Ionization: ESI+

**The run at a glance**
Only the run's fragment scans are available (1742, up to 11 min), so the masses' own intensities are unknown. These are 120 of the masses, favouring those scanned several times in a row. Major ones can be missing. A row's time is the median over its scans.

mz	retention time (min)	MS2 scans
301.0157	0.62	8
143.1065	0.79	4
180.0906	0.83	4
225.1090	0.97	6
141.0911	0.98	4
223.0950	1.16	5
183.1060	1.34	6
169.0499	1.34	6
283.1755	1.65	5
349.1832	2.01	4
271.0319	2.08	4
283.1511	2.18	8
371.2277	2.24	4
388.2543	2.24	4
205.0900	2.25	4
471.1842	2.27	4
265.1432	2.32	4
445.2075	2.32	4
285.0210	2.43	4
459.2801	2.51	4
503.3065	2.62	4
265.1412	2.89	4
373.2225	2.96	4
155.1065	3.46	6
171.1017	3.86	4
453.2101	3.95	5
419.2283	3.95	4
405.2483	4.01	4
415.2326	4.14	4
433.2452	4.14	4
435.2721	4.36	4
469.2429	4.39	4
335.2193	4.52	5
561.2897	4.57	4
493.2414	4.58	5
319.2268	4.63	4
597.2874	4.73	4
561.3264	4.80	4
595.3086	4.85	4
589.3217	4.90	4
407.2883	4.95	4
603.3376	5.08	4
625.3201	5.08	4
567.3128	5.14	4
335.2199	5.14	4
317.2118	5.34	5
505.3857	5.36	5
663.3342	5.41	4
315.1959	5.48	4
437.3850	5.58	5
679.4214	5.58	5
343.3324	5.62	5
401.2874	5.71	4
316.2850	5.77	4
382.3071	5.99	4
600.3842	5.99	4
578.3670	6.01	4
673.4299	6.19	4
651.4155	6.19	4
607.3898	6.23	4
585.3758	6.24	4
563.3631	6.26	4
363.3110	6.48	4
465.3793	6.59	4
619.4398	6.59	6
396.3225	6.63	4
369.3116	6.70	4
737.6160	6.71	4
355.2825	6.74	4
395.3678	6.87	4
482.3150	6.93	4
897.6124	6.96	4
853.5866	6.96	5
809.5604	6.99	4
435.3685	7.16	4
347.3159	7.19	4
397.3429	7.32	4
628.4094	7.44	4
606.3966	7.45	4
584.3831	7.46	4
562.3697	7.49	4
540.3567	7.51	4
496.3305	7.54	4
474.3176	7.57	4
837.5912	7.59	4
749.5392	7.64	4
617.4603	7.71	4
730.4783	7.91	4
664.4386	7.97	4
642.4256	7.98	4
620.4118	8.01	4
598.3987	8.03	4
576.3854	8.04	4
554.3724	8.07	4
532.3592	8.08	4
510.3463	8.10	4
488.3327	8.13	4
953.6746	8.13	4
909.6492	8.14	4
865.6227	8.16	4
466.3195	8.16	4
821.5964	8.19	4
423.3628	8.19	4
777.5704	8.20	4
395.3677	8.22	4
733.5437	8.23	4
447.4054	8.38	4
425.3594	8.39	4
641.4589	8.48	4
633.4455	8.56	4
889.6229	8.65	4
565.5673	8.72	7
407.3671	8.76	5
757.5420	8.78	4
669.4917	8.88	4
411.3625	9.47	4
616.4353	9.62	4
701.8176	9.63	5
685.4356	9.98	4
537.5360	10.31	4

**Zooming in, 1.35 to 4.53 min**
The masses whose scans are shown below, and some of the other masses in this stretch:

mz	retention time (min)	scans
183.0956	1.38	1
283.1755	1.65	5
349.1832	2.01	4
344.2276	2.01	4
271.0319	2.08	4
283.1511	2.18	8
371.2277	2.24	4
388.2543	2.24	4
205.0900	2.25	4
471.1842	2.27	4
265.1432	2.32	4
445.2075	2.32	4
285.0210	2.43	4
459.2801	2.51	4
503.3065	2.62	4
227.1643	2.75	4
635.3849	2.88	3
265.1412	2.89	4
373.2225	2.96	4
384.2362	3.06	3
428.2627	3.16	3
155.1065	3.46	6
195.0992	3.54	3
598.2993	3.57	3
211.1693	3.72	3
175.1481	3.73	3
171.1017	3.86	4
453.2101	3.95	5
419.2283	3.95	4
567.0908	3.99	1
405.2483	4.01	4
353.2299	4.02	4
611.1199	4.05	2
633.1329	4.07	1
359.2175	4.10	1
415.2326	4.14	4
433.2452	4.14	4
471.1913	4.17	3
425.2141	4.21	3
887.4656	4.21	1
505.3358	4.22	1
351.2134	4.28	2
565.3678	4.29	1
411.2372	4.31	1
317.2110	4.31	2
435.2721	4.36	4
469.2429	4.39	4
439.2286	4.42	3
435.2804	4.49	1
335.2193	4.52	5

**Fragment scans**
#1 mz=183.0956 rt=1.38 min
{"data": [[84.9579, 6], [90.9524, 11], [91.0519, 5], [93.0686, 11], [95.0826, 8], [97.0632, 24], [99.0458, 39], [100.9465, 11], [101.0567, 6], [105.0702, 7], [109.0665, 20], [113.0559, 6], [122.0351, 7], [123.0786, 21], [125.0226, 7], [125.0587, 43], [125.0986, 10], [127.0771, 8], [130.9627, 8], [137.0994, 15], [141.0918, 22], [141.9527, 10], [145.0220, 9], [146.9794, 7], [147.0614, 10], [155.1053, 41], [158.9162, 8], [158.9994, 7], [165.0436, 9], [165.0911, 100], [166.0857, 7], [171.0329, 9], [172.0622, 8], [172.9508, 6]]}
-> By mass alone: 105.0702 C8H9+.

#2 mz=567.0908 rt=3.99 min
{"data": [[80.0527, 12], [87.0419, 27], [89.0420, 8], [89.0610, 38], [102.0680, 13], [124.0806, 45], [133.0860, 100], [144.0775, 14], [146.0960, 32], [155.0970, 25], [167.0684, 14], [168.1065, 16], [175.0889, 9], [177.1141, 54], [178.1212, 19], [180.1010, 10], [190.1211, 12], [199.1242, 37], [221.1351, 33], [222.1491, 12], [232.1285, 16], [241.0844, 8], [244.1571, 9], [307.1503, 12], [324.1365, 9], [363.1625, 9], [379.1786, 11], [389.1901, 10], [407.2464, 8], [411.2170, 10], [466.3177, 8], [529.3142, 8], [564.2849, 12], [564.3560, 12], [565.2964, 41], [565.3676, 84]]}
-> By mass alone: 146.0960 C10H12N+, 133.0860 C6H13O3+. Commonly read as 133.0860 (polyethylene glycol unit), though other structures fit.

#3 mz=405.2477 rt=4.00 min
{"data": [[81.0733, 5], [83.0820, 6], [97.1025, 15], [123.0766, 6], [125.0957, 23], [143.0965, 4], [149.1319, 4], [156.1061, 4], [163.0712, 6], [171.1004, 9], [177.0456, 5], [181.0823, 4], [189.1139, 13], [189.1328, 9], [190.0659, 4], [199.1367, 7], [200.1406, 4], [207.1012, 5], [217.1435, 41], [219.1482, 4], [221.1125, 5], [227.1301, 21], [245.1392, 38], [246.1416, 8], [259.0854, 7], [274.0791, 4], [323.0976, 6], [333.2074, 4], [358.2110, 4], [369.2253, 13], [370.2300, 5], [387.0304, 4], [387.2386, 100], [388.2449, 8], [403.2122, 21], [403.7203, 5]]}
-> Precursor loses 2 H2O to 369.2253. Ion formula probably C20H37O8+. This scan alone may not settle the call.

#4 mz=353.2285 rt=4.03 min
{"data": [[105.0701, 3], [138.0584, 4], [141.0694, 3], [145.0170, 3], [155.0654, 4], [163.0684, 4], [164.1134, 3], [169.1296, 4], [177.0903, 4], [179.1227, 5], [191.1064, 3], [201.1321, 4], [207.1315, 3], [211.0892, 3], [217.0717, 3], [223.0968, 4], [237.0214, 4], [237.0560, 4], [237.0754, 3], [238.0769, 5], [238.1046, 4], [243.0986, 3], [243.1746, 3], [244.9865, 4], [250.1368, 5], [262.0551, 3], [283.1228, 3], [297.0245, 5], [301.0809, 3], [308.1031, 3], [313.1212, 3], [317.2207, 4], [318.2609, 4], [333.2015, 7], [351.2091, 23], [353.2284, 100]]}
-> By mass alone: 141.0694 C11H9+, 105.0701 C8H9+.

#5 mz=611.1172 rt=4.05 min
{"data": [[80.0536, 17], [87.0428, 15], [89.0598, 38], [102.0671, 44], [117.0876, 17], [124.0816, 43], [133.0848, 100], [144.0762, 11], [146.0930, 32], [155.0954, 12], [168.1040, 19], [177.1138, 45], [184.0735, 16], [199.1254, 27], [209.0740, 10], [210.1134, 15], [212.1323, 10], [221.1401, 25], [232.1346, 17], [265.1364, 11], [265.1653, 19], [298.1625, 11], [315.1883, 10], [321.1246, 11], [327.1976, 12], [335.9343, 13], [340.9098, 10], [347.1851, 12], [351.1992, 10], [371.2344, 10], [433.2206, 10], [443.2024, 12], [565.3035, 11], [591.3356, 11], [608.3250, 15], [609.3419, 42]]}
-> By mass alone: 144.0762 C5H10N3O2+, 89.0598 C4H9O2+. Commonly read as 89.0598 (polyethylene glycol unit), though other structures fit.

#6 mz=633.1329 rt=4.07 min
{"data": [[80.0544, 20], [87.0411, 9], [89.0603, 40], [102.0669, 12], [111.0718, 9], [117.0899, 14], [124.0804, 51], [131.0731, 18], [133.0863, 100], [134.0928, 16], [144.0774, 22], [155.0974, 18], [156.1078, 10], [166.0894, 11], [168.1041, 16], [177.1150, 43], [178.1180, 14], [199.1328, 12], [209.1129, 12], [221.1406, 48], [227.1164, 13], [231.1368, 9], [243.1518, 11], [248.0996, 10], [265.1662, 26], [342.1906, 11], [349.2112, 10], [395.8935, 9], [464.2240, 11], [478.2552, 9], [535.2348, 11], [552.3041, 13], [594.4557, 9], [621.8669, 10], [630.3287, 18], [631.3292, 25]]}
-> By mass alone: 133.0863 C6H13O3+, 89.0603 C4H9O2+. Commonly read as 133.0863 (polyethylene glycol unit), 89.0603 (polyethylene glycol unit), though other structures fit.

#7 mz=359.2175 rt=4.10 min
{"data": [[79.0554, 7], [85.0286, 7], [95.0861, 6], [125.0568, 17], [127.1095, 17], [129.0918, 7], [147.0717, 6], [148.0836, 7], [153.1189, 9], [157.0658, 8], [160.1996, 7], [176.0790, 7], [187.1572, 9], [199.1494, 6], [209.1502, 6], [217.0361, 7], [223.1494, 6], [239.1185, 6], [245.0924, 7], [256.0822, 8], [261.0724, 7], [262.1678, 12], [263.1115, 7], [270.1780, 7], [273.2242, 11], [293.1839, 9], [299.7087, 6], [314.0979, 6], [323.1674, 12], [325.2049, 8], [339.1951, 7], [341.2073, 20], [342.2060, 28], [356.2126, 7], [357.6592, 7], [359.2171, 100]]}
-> Precursor loses H2O to 341.2073. Ion formula probably C20H32NaO4+. This scan alone may not settle the call.

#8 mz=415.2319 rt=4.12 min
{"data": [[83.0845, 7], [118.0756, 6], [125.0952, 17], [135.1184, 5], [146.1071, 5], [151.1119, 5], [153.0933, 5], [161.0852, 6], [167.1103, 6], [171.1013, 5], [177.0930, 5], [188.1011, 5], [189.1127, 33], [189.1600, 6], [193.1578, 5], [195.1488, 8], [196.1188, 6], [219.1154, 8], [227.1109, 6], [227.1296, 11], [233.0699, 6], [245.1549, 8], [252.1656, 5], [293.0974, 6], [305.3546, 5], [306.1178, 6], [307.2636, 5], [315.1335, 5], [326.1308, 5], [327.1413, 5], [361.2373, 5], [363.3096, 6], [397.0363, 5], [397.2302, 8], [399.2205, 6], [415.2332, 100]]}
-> Ion formula C21H35O8+; adduct and structure open. This ion alone may not settle the call.

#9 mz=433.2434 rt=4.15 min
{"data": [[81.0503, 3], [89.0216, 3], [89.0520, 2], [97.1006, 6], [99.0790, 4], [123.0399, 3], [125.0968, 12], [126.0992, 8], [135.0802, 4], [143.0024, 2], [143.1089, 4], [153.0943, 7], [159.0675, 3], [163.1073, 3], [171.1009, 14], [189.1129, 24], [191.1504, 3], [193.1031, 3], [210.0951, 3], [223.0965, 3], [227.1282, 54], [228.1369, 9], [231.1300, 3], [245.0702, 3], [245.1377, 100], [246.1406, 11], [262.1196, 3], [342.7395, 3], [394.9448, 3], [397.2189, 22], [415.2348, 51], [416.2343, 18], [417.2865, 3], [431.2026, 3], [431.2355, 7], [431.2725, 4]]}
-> Ion formula probably C21H37O9+. This scan alone may not settle the call.

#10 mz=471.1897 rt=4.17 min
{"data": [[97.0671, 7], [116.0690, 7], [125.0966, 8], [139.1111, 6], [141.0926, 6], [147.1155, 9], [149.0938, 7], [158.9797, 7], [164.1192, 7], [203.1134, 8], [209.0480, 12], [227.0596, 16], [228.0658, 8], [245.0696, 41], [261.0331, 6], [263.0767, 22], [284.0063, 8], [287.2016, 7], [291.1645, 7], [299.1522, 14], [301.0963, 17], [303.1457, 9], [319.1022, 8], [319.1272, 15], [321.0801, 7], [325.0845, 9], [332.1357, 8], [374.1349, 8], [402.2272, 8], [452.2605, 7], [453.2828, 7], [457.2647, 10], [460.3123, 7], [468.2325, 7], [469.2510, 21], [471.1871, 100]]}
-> By mass alone: 125.0966 C8H13O+.

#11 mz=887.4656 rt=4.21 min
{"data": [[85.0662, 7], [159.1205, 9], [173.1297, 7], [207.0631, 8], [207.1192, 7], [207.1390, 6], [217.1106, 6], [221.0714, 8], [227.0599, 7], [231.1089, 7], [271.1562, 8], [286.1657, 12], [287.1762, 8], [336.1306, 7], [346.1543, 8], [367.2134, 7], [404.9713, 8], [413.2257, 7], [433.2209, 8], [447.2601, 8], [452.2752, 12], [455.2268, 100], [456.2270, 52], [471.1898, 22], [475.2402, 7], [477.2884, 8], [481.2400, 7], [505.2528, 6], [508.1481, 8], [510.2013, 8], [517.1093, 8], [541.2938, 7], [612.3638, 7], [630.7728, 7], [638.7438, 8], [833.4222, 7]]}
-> Ion formula probably C42H72NaO18+.

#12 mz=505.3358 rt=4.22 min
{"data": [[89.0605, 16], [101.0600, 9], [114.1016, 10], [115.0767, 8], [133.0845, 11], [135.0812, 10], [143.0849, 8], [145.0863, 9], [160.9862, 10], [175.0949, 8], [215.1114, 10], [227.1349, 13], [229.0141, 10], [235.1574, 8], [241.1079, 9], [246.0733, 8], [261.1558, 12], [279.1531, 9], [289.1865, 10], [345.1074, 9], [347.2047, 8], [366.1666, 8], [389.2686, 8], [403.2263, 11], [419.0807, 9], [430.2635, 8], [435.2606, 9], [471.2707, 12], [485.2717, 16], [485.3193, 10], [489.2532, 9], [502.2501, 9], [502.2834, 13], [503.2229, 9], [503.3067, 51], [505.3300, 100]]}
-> By mass alone: 145.0863 C7H13O3+, 143.0849 C11H11+, 114.1016 C5H12N3+, 101.0600 C5H9O2+.

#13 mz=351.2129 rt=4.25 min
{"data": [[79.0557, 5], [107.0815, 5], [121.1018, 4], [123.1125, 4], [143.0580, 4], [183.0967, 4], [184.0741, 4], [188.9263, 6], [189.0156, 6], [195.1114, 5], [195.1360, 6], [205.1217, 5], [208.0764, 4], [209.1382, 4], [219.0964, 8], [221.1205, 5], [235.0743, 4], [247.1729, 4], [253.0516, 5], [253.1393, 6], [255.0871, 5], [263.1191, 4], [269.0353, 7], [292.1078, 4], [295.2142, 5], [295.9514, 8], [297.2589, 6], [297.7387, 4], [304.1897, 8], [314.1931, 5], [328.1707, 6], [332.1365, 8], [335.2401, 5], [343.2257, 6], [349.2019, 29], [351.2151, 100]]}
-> Ion formula probably C18H32NaO5+. This scan alone may not settle the call.

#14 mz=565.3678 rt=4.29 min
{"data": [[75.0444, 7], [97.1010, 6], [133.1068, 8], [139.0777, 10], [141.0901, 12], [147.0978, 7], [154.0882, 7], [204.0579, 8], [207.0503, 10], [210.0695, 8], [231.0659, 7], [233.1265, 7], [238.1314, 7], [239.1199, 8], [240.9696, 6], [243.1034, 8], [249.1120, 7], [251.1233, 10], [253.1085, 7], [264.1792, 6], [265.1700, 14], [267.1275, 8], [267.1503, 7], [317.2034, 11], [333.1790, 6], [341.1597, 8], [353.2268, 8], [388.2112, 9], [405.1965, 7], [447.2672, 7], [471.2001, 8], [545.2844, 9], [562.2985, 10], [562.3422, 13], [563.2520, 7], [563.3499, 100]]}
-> By mass alone: 97.1010 C7H13+, 75.0444 C3H7O2+.

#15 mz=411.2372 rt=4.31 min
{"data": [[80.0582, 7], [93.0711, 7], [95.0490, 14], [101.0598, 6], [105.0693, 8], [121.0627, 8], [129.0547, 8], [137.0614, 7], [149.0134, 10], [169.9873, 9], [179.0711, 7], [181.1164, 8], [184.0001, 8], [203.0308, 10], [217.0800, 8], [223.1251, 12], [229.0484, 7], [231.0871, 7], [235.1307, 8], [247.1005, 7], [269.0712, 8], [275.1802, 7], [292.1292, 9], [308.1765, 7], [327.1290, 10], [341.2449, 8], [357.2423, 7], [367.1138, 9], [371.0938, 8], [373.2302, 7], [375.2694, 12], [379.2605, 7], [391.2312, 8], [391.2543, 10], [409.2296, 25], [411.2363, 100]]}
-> Ion formula probably C22H35O7+. This scan alone may not settle the call.

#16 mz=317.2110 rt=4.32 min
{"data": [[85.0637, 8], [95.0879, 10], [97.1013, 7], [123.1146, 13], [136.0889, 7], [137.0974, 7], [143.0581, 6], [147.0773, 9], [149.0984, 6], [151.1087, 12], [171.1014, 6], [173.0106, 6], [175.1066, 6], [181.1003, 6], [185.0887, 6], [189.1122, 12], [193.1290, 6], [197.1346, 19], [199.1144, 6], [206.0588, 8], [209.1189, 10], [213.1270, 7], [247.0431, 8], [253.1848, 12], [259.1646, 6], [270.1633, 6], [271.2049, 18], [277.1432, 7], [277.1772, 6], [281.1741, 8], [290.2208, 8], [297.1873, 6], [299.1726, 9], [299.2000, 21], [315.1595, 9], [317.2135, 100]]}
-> Precursor loses H2O to 299.2000, CH2O2 to 271.2049. By mass alone: 171.1014 C9H15O3+, 97.1013 C7H13+.

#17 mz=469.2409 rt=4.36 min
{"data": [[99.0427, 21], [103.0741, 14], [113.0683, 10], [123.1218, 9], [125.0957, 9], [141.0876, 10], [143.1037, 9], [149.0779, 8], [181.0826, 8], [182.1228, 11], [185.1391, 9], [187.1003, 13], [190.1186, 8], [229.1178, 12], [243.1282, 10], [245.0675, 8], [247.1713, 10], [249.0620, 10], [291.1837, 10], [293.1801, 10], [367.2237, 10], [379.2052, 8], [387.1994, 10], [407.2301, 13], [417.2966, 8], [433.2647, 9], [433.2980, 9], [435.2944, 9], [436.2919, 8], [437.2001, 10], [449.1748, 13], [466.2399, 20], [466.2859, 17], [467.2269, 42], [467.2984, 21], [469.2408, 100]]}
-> Precursor loses HCl to 433.2647. By mass alone: 125.0957 C8H13O+.

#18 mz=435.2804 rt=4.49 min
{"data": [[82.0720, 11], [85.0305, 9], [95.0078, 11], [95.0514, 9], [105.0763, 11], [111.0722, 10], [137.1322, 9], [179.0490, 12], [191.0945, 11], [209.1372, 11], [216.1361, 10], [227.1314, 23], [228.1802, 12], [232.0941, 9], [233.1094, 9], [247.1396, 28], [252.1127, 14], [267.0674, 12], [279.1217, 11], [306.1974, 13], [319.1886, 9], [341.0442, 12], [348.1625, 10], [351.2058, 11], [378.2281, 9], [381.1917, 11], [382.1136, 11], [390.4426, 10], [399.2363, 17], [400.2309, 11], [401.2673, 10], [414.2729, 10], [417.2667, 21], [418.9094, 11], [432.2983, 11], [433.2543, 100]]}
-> By mass alone: 137.1322 C10H17+.

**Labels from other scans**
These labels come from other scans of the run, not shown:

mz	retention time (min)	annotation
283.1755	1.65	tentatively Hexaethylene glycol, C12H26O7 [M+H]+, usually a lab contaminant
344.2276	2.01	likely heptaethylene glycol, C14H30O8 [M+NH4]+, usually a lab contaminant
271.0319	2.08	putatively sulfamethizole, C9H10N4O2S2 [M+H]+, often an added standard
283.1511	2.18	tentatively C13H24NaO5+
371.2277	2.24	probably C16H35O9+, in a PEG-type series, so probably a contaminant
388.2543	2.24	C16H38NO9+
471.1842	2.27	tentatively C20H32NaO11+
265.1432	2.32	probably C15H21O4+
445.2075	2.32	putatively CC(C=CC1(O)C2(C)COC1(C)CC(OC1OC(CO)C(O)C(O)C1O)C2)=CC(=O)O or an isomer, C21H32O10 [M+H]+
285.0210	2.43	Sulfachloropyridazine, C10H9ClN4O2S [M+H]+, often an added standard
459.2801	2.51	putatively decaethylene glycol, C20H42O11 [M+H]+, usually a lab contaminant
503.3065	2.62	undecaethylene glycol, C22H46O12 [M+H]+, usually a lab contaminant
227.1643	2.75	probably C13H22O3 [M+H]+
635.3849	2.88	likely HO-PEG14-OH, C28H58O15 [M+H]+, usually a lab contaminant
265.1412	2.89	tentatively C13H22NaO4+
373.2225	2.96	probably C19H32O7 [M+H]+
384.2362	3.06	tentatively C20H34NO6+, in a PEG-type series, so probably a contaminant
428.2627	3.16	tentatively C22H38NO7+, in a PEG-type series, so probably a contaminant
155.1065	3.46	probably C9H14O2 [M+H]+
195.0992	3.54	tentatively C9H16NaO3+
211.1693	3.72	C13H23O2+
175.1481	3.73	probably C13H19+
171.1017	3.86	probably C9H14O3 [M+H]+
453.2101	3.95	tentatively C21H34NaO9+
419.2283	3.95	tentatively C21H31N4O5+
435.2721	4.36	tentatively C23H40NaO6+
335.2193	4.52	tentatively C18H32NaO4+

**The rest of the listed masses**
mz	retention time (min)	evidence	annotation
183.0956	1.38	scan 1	unknown
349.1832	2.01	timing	probably [M+Na]+ of the molecule that gives 344.2276 (likely heptaethylene glycol), usually a lab contaminant
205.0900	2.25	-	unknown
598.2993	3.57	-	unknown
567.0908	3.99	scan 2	unknown
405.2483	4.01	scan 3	tentatively C20H37O8+
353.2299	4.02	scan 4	unknown
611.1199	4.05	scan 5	unknown
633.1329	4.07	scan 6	unknown
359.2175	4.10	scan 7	tentatively C20H32NaO4+
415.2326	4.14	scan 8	probably C21H35O8+
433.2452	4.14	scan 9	tentatively C21H37O9+
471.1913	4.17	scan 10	unknown
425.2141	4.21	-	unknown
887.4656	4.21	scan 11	tentatively C42H72NaO18+
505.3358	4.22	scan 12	unknown
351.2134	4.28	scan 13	tentatively C18H32NaO5+
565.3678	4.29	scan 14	unknown
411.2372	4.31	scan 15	tentatively C22H35O7+
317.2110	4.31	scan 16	unknown
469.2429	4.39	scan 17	unknown
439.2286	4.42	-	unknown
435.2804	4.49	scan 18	unknown

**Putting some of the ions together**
- At 2.01 min, 2 masses probably come from one molecule, likely heptaethylene glycol (C14H30O8), usually a lab contaminant: 344.2276 [M+NH4]+ and 349.1832 [M+Na]+.